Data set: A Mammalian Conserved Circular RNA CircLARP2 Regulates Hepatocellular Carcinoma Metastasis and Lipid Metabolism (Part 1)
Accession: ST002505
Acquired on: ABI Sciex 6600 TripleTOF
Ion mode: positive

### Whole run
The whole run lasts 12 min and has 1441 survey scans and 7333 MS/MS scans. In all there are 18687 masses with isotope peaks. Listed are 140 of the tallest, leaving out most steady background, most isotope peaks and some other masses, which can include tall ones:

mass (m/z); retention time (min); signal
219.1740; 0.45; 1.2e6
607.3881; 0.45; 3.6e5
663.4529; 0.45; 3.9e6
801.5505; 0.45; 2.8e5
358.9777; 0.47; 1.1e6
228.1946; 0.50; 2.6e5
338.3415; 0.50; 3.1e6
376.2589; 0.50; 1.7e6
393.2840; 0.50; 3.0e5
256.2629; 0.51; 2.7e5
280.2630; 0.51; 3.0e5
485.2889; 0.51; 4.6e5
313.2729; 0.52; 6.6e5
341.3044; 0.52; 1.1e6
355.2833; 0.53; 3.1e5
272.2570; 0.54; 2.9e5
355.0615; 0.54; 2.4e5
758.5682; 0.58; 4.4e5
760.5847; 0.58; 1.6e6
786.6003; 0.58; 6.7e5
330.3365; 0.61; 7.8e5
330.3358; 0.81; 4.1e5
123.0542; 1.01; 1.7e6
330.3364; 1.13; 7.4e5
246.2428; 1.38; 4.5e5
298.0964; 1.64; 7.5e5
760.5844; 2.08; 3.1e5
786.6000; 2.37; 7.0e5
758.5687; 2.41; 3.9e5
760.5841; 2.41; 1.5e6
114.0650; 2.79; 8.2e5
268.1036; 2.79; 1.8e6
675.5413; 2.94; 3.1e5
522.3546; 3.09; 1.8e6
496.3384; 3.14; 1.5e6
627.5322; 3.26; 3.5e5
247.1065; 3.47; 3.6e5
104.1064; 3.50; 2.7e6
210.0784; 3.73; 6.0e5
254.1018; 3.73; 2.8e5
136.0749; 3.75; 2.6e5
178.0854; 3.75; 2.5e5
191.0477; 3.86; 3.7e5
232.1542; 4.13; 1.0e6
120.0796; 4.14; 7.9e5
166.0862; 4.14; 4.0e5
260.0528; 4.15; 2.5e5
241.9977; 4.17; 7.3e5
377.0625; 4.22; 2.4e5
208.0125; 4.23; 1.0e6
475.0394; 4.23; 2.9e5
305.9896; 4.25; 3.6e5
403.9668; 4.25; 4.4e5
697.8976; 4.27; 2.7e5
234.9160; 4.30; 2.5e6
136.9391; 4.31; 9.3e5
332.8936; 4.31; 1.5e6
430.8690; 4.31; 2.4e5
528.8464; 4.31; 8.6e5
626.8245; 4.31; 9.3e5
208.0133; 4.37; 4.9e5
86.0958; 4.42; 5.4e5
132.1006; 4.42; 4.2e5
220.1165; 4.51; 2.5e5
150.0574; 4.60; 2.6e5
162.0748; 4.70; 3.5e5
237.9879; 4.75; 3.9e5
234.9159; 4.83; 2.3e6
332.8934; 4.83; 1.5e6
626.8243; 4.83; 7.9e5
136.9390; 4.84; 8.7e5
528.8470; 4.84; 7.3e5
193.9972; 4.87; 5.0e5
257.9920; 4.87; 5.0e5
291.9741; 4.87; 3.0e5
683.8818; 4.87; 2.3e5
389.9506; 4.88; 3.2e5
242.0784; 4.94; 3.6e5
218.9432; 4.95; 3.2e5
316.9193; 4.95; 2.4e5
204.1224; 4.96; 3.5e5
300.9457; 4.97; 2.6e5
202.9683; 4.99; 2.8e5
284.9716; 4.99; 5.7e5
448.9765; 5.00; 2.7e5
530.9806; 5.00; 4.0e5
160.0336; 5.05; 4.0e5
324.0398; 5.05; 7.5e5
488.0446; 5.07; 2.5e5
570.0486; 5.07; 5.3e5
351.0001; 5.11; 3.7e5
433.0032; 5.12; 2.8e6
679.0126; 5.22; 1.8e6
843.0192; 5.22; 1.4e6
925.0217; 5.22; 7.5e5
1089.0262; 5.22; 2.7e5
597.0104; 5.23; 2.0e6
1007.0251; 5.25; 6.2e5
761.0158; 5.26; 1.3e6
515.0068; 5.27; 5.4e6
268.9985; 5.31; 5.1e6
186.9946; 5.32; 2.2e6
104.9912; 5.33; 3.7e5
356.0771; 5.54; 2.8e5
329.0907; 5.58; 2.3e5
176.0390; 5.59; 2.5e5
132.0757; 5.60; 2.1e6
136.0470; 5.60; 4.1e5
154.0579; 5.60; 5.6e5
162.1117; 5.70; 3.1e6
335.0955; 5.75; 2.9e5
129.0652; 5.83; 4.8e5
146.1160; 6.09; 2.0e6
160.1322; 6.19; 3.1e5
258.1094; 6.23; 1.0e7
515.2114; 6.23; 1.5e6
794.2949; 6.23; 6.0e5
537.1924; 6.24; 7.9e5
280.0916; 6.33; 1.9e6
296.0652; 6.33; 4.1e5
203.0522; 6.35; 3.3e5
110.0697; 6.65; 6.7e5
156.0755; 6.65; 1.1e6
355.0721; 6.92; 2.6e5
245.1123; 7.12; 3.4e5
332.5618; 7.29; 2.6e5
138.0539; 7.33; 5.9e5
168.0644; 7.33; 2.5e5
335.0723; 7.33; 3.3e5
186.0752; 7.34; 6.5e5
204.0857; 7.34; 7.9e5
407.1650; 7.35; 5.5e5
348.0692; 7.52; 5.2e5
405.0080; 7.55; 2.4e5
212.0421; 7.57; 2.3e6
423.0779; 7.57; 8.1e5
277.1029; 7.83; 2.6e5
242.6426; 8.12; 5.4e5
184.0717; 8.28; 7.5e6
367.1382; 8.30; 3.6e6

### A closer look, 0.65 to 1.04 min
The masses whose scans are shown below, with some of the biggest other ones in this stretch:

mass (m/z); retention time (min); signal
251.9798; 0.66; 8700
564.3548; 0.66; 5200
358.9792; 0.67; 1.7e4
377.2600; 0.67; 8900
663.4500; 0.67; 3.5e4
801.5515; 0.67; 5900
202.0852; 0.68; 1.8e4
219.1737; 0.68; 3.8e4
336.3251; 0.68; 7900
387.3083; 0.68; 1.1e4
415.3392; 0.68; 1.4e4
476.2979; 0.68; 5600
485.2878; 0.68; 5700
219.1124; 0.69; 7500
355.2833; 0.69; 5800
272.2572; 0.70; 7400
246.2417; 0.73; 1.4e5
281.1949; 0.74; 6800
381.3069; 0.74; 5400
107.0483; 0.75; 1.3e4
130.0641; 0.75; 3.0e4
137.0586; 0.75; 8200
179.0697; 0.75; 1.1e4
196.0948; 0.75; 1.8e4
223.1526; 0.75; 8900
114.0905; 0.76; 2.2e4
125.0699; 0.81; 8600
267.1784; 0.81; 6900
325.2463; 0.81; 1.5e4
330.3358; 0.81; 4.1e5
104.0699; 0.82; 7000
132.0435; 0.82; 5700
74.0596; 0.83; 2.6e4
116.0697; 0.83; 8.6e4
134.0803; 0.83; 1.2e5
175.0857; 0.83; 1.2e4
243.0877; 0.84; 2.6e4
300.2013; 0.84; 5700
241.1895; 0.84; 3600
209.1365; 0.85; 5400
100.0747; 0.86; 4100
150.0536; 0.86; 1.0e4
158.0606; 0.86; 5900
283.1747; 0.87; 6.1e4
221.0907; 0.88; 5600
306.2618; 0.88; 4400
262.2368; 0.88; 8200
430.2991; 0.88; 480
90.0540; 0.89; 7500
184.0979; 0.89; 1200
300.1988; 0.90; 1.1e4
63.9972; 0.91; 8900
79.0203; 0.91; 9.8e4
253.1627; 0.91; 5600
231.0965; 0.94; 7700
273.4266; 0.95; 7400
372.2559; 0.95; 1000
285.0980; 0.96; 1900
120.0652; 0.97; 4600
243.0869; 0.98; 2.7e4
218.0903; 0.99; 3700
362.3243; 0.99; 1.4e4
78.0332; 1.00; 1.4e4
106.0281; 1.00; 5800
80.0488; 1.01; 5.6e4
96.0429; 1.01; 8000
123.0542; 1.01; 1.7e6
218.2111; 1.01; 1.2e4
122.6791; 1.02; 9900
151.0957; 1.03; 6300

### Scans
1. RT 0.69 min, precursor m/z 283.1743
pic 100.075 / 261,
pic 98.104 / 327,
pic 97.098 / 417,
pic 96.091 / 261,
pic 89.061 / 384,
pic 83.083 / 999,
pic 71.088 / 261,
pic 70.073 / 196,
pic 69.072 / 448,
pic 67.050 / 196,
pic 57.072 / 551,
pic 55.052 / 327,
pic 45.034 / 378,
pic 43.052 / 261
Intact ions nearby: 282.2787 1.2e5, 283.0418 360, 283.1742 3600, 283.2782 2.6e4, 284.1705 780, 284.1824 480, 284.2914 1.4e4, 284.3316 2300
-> Best ion formula, uncertain: C12H27O7+. This ion alone may not settle the call. Some main peaks are unassigned, so the spectrum may be mixed. The spectrum may be mixed.

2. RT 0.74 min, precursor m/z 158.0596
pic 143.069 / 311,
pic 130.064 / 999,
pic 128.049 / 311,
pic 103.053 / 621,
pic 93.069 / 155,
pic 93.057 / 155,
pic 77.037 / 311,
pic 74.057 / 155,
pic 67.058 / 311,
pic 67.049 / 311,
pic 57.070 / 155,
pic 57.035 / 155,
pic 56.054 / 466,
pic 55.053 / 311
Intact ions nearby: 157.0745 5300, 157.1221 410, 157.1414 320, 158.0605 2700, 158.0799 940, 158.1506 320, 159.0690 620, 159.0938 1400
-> The ion is C10H8NO+. This scan alone may not settle the call.

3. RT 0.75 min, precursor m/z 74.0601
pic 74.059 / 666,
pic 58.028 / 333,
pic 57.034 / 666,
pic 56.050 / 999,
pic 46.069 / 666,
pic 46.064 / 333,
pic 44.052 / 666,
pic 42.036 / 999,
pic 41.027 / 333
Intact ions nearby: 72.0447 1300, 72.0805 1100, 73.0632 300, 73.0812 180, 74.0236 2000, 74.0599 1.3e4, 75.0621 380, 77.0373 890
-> Ion C3H8NO+, likely [M+H]+ of C3H7NO; structure open.
Ranked candidates for C3H7NO [M+H]+: Dimethylformamide, CN(C)C=O 0.37; N-Methylacetamide, CNC(C)=O 0.05; Propanamide, CCC(N)=O 0.04; not listed 0.54
Peak assignments: 74.059 C3H8NO+ (precursor); 58.028 C2H4NO+ (CH4 lost); 57.034 C3H5O+ (NH3 lost); 56.050 C3H6N+ (H2O lost); 46.064 C2H8N+ (CO lost)

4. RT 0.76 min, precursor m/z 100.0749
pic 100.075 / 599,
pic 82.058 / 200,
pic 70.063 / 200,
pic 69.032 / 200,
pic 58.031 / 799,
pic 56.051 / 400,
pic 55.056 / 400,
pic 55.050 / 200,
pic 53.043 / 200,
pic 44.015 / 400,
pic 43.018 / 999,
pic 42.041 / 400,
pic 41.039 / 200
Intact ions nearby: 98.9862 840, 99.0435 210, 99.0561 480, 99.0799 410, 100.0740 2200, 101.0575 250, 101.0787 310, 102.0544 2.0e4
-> Best ion formula, uncertain: C5H10NO+.

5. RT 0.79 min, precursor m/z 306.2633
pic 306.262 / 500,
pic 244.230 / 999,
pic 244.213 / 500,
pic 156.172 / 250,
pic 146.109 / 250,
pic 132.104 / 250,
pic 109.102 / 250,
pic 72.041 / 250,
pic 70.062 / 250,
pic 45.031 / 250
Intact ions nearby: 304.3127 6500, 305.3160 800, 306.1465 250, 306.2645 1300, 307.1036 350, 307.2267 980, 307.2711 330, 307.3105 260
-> The ion is C16H36NO4+. This scan alone may not settle the call. Some main peaks are unassigned, so the spectrum may be mixed. The spectrum may be mixed.

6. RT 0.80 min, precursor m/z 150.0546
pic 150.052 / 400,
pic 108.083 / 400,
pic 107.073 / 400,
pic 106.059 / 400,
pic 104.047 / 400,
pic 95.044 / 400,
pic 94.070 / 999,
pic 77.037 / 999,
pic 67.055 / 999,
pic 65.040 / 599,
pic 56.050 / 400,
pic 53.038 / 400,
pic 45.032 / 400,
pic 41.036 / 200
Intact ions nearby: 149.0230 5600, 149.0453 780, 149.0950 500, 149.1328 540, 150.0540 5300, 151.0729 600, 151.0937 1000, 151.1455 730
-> The ion is C8H8NO2+. Some main peaks are unassigned, so the spectrum may be mixed.

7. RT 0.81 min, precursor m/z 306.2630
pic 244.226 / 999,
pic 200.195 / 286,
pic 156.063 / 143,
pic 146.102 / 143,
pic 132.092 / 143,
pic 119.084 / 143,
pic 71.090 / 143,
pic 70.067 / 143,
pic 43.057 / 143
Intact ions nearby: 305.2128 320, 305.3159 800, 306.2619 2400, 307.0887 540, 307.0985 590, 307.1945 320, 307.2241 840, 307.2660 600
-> [M+H]+ of C16H35NO4; best candidate, uncertain: 2-[2-[2-(2-hydroxyethoxy)ethyl-octylamino]ethoxy]ethanol, CCCCCCCCN(CCOCCO)CCOCCO. This scan alone may not settle the call.
Ranked candidates for C16H35NO4 [M+H]+: 2-[2-[2-(2-hydroxyethoxy)ethyl-octylamino]ethoxy]ethanol, CCCCCCCCN(CCOCCO)CCOCCO 0.54; not listed 0.46
Peak assignments: 244.226 C14H30NO2+ (C2H6O2 lost); 119.084 C9H11+

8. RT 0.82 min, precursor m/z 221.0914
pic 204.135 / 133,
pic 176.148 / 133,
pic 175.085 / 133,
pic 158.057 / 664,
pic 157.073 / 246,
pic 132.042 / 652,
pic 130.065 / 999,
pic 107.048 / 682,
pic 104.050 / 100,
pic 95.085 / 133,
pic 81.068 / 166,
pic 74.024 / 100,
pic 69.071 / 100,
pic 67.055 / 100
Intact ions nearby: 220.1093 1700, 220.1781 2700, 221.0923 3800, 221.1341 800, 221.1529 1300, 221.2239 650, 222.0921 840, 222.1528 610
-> Ion C11H13N2O3+, likely [M+H]+ of C11H12N2O3; structure open. This scan alone may not settle the call.
Ranked candidates for C11H12N2O3 [M+H]+: Oxindolylalanine, NC(CC1C(=O)Nc2ccccc21)C(=O)O 0.42; O=C(O)C1CC2c3ccccc3NOC2N1 0.07; O=C(O)C1CC2(O)c3ccccc3NC2N1 0.03; O=C(O)C1NC2Nc3ccccc3C2C1O 0.03; not listed 0.45
Peak assignments: 175.085 C10H11N2O+ (CH2O2 lost); 130.065 C9H8N+ (C2H5NO3 lost); 107.048 C7H7O+; 104.050 C7H6N+; 95.085 C7H11+; 74.024 C2H4NO2+; 69.071 C5H9+; 67.055 C5H7+

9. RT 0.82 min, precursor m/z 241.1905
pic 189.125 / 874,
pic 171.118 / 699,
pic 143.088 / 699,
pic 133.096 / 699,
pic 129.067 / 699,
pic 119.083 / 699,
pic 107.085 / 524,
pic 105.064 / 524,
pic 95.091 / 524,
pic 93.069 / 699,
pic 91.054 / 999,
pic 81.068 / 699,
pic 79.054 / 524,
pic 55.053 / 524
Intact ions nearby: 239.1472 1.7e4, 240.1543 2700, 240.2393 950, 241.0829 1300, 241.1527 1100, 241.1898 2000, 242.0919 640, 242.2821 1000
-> Best ion formula, uncertain: C13H25N2O2+. This spectrum alone may not be enough to confirm it. Some main peaks are unassigned, so the spectrum may be mixed. The spectrum may be mixed.

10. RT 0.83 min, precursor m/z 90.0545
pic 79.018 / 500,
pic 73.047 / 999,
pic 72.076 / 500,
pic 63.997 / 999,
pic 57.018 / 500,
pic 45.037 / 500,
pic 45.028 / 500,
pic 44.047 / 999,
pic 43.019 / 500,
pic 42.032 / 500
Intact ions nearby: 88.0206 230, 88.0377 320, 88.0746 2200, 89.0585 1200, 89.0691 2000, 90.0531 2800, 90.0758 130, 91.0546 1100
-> Best ion formula, uncertain: C3H8NO2+. Some main peaks are unassigned, so the spectrum may be mixed.

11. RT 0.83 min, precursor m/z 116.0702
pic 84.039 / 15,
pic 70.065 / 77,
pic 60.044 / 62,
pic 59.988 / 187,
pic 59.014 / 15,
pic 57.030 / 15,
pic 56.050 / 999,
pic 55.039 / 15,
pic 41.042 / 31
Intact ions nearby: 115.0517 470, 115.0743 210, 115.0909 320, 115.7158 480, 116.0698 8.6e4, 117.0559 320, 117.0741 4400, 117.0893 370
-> The ion is C5H10NO2+. Possibly formed in the source.
Peak assignments: 70.065 C4H8N+ (CH2O2 lost); 60.044 C2H6NO+ (C3H4O lost); 56.050 C3H6N+ (C2H4O2 lost)

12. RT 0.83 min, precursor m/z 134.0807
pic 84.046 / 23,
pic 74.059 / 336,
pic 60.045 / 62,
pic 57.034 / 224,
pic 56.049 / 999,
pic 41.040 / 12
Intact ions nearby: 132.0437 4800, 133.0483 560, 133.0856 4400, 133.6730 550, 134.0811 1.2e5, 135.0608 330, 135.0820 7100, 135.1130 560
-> The ion is C5H12NO3+. Class: Carboxylic acids and derivatives.
Peak assignments: 74.059 C3H8NO+ (C2H4O2 lost); 60.045 C2H6NO+ (C3H6O2 lost); 57.034 C3H5O+ (C2H7NO2 lost); 56.049 C3H6N+ (C2H6O3 lost)

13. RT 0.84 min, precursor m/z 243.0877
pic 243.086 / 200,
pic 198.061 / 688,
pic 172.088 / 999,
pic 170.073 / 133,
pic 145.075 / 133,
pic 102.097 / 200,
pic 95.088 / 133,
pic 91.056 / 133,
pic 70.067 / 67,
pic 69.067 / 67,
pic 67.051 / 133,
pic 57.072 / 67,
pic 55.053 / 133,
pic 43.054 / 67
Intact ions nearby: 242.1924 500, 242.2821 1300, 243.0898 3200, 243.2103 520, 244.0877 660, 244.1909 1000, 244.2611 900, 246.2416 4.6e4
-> Likely lumichrome, Cc1cc2nc3[nH]c(=O)[nH]c(=O)c3nc2cc1C (C12H10N4O2, [M+H]+).

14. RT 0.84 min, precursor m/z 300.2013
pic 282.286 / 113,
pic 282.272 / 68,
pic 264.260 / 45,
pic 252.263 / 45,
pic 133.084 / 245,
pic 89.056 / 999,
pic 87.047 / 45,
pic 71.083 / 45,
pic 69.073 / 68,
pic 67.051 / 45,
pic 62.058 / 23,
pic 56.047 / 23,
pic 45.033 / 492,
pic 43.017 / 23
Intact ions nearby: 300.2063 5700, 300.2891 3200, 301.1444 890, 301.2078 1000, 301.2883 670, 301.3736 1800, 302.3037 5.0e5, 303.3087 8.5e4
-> Best ion formula, uncertain: C12H30NO7+. This ion alone may not settle the call. Some main peaks are unassigned, so the spectrum may be mixed.

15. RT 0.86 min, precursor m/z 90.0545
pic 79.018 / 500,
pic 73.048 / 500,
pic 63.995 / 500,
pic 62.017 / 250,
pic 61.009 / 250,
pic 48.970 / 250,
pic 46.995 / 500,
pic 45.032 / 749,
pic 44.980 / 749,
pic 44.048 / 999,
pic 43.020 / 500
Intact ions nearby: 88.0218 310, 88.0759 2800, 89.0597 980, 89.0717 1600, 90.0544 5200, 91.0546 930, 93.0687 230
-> Best ion formula, uncertain: C3H8NO2+. This scan alone may not settle the call. Some main peaks are unassigned, so the spectrum may be mixed.

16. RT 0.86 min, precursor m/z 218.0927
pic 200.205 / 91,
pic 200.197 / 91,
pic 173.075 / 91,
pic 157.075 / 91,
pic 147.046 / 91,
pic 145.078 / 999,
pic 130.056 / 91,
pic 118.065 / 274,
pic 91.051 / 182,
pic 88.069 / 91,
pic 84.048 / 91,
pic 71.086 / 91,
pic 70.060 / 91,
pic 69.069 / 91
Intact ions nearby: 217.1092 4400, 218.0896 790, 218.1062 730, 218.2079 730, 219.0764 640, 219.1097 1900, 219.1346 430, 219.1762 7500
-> Best ion formula, uncertain: C11H12N3O2+. Some main peaks are unassigned, so the spectrum may be mixed.

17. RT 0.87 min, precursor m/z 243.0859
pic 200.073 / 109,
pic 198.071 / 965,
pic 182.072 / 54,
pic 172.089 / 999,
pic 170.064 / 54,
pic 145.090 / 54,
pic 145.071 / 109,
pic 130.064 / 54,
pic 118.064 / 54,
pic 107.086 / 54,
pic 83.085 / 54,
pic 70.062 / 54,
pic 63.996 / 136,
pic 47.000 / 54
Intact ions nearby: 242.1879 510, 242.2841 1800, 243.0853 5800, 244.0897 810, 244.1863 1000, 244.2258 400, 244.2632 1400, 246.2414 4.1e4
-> Best ion formula, uncertain: C12H11N4O2+. This scan alone may not settle the call. Some main peaks are unassigned, so the spectrum may be mixed.

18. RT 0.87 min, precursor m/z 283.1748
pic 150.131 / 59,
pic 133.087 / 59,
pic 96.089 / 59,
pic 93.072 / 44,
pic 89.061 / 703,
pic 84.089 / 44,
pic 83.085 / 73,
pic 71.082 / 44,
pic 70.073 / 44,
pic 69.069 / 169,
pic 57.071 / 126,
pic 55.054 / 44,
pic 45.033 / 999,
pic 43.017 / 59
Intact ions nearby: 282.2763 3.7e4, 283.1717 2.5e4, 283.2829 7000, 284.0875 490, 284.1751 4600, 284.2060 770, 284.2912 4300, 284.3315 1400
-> [M+H]+ of C12H26O7; best candidate, uncertain: Hexaethylene glycol, OCCOCCOCCOCCOCCOCCO. Class: Organooxygen compounds. This scan alone may not settle the call.
Ranked candidates for C12H26O7 [M+H]+: Hexaethylene glycol, OCCOCCOCCOCCOCCOCCO 0.68; not listed 0.32
Peak assignments: 83.085 C6H11+; 69.069 C5H9+; 57.071 C4H9+; 55.054 C4H7+; 45.033 C2H5O+; 43.017 C2H3O+

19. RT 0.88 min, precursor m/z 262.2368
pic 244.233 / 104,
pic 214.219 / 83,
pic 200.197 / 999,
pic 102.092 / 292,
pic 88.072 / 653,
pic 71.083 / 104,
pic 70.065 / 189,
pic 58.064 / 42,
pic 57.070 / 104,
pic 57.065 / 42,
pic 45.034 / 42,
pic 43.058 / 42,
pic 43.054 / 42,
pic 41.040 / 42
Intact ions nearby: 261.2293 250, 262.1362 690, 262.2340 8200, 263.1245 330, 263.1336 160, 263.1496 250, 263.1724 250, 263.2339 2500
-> The ion is C14H32NO3+. This scan alone may not settle the call. Some main peaks are unassigned, so the spectrum may be mixed.

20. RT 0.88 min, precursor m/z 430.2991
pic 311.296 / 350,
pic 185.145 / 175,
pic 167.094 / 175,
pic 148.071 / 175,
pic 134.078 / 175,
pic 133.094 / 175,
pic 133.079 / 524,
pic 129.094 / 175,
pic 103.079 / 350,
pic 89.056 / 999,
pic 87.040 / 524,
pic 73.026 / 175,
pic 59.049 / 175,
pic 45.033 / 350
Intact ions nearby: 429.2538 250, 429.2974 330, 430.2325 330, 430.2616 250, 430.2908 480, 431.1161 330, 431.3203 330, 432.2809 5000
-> Fragments with one fitting formula: 59.049 C3H7O+, 45.033 C2H5O+. No formula scored well. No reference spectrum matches.

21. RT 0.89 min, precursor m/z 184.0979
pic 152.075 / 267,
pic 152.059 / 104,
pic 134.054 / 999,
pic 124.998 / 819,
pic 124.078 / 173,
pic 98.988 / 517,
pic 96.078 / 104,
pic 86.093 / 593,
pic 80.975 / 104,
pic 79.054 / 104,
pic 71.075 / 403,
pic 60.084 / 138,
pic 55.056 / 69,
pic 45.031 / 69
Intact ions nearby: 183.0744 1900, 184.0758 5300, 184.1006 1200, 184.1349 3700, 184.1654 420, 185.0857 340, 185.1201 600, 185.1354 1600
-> Best ion formula, uncertain: C9H14NO3+. This scan alone may not settle the call. Some main peaks are unassigned, so the spectrum may be mixed. The spectrum may be mixed.

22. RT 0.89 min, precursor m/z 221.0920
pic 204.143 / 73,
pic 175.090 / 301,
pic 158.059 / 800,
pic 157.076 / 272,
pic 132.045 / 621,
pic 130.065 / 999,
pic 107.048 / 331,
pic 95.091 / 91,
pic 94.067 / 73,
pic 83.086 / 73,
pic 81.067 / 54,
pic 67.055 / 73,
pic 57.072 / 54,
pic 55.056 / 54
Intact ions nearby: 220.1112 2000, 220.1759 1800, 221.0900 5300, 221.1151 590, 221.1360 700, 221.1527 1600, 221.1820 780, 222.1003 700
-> Ion C11H13N2O3+, likely [M+H]+ of C11H12N2O3; structure open.
Ranked candidates for C11H12N2O3 [M+H]+: Oxindolylalanine, NC(CC1C(=O)Nc2ccccc21)C(=O)O 0.47; O=C(O)C1CC2c3ccccc3NOC2N1 0.07; O=C(O)C1CC2(O)c3ccccc3NC2N1 0.04; O=C(O)C1NC2Nc3ccccc3C2C1O 0.04; not listed 0.38
Peak assignments: 158.059 C10H8NO+ (CH5NO2 lost); 157.076 C10H9N2+ (CH2O2 + H2O lost); 132.045 C8H6NO+ (C3H7NO2 lost); 130.065 C9H8N+ (C2H5NO3 lost); 107.048 C7H7O+; 67.055 C5H7+

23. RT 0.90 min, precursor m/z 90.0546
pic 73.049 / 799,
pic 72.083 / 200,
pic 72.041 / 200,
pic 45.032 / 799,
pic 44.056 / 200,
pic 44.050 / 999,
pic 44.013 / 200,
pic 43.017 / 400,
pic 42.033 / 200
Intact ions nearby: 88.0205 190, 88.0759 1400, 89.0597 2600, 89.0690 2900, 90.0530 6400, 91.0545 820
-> Ion C3H8NO2+, likely [M+H]+ of C3H7NO2; structure open.
Ranked candidates for C3H7NO2 [M+H]+: beta-Alanine, NCCC(=O)O 0.26; Alanine, CC(N)C(=O)O 0.15; not listed 0.59
Peak assignments: 45.032 C2H5O+ (CH3NO lost); 44.050 C2H6N+ (CH2O2 lost); 44.013 CH2NO+ (C2H6O lost); 43.017 C2H3O+ (CH5NO lost); 42.033 C2H4N+ (CH4O2 lost)

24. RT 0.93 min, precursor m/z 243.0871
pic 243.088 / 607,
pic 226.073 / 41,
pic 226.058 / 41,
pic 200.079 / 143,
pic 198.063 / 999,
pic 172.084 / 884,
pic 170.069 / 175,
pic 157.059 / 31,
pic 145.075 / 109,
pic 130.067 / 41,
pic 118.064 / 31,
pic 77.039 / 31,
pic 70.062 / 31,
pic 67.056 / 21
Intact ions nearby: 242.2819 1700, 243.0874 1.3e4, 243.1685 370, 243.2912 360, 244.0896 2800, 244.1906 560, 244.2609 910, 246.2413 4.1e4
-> Best ion formula, uncertain: C12H11N4O2+. This scan alone may not settle the call. Some main peaks are unassigned, so the spectrum may be mixed.

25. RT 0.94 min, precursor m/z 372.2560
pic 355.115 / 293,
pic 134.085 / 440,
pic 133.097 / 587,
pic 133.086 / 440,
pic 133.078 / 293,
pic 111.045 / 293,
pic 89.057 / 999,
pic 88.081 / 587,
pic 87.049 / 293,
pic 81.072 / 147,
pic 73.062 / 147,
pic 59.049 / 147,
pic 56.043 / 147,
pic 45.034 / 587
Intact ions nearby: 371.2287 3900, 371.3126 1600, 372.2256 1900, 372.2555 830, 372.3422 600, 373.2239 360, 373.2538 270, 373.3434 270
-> Fragments with one fitting formula: 111.045 C6H7O2+, 59.049 C3H7O+, 45.034 C2H5O+. No formula scored well. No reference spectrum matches. The spectrum may be mixed.

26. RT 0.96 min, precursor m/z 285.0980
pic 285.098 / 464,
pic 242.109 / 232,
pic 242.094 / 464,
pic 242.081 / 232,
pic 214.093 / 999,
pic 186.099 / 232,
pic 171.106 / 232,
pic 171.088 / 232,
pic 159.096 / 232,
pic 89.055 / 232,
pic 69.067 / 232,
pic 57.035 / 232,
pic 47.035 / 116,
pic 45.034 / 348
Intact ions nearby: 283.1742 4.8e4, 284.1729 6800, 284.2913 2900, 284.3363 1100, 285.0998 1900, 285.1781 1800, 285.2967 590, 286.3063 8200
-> Precursor loses HNCO to 242.094. Fragments with one fitting formula: 57.035 C3H5O+, 45.034 C2H5O+. No formula scored well. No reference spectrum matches. The spectrum may be mixed.

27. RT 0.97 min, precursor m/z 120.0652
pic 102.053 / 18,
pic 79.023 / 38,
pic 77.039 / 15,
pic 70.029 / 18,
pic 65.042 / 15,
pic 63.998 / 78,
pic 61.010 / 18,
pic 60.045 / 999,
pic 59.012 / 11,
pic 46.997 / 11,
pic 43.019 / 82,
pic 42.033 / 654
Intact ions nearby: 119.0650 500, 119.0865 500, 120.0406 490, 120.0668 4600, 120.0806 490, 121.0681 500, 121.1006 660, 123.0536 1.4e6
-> [M+H]+ of C4H9NO3; best candidate, uncertain: COC(=O)C(N)CO. Class: Carboxylic acids and derivatives.
Ranked candidates for C4H9NO3 [M+H]+: COC(=O)C(N)CO 0.62; not listed 0.38
Peak assignments: 60.045 C2H6NO+ (C2H4O2 lost); 42.033 C2H4N+ (C2H6O3 lost)

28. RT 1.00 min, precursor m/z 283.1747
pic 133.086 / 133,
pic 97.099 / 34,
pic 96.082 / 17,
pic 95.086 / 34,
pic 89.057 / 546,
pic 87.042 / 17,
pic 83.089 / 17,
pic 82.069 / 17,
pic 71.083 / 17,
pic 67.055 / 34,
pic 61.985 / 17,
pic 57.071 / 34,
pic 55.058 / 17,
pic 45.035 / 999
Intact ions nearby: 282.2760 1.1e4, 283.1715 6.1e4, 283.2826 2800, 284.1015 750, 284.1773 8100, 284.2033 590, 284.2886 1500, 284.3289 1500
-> The ion is C12H27O7+. This scan alone may not settle the call. Some main peaks are unassigned, so the spectrum may be mixed.

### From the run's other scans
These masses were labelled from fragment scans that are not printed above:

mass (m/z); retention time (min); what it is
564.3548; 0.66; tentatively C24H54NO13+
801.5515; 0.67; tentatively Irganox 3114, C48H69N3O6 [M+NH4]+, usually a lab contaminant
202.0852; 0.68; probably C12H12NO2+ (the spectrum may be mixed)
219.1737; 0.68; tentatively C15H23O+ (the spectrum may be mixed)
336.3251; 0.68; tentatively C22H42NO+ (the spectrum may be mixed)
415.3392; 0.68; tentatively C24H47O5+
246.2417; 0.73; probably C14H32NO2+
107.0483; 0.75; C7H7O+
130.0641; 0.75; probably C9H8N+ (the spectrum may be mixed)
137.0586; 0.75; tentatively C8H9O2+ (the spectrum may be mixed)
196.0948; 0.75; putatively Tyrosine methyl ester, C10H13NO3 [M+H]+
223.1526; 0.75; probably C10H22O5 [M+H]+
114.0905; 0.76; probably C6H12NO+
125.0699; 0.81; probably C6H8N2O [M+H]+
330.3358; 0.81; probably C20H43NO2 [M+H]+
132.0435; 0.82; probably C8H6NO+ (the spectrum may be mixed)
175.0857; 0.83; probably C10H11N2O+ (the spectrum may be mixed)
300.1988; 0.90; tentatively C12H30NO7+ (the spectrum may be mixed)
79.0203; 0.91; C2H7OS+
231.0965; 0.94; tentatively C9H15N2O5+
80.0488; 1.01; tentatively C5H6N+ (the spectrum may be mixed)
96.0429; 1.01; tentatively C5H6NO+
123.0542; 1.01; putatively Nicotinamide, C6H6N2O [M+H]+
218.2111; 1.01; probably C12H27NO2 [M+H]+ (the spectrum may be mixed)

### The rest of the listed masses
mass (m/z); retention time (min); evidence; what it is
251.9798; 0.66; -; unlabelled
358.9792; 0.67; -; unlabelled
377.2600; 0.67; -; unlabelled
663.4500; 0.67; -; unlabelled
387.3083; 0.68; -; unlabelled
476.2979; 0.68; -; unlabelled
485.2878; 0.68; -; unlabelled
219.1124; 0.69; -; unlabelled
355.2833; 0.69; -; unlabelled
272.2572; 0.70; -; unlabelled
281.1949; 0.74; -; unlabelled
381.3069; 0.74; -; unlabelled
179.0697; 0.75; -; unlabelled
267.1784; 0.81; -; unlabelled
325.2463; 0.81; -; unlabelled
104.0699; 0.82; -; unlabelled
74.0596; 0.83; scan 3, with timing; C3H8NO+, probably an in-source fragment of the molecule that gives 134.0803 (C5H12NO3+)
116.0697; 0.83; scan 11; C5H10NO2+
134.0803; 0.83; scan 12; C5H12NO3+
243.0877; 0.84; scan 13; likely lumichrome, C12H10N4O2 [M+H]+
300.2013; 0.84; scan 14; tentatively C12H30NO7+ (the spectrum may be mixed)
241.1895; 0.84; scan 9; tentatively C13H25N2O2+ (the spectrum may be mixed)
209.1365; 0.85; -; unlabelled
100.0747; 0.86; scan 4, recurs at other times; tentatively C5H10NO+ (perhaps background, or a peak's tail)
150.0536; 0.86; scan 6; probably C8H8NO2+ (the spectrum may be mixed)
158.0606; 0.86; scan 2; probably C10H8NO+
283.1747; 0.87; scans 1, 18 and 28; tentatively Hexaethylene glycol, C12H26O7 [M+H]+, usually a lab contaminant
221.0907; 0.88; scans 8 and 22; probably C11H12N2O3 [M+H]+
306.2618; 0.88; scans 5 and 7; tentatively 2-[2-[2-(2-hydroxyethoxy)ethyl-octylamino]ethoxy]ethanol, C16H35NO4 [M+H]+, usually a lab contaminant
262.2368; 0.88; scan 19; probably C14H32NO3+ (the spectrum may be mixed)
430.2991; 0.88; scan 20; unlabelled
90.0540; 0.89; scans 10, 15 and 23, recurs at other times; probably C3H7NO2 [M+H]+ (perhaps background, or a peak's tail)
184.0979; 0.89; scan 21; tentatively C9H14NO3+ (the spectrum may be mixed)
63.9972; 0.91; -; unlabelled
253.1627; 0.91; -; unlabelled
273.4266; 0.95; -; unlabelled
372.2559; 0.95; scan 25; unlabelled
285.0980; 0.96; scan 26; unlabelled
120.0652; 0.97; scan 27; tentatively COC(=O)C(N)CO, C4H9NO3 [M+H]+
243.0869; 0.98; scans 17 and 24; tentatively C12H11N4O2+ (the spectrum may be mixed)
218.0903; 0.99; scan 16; tentatively C11H12N3O2+ (the spectrum may be mixed)
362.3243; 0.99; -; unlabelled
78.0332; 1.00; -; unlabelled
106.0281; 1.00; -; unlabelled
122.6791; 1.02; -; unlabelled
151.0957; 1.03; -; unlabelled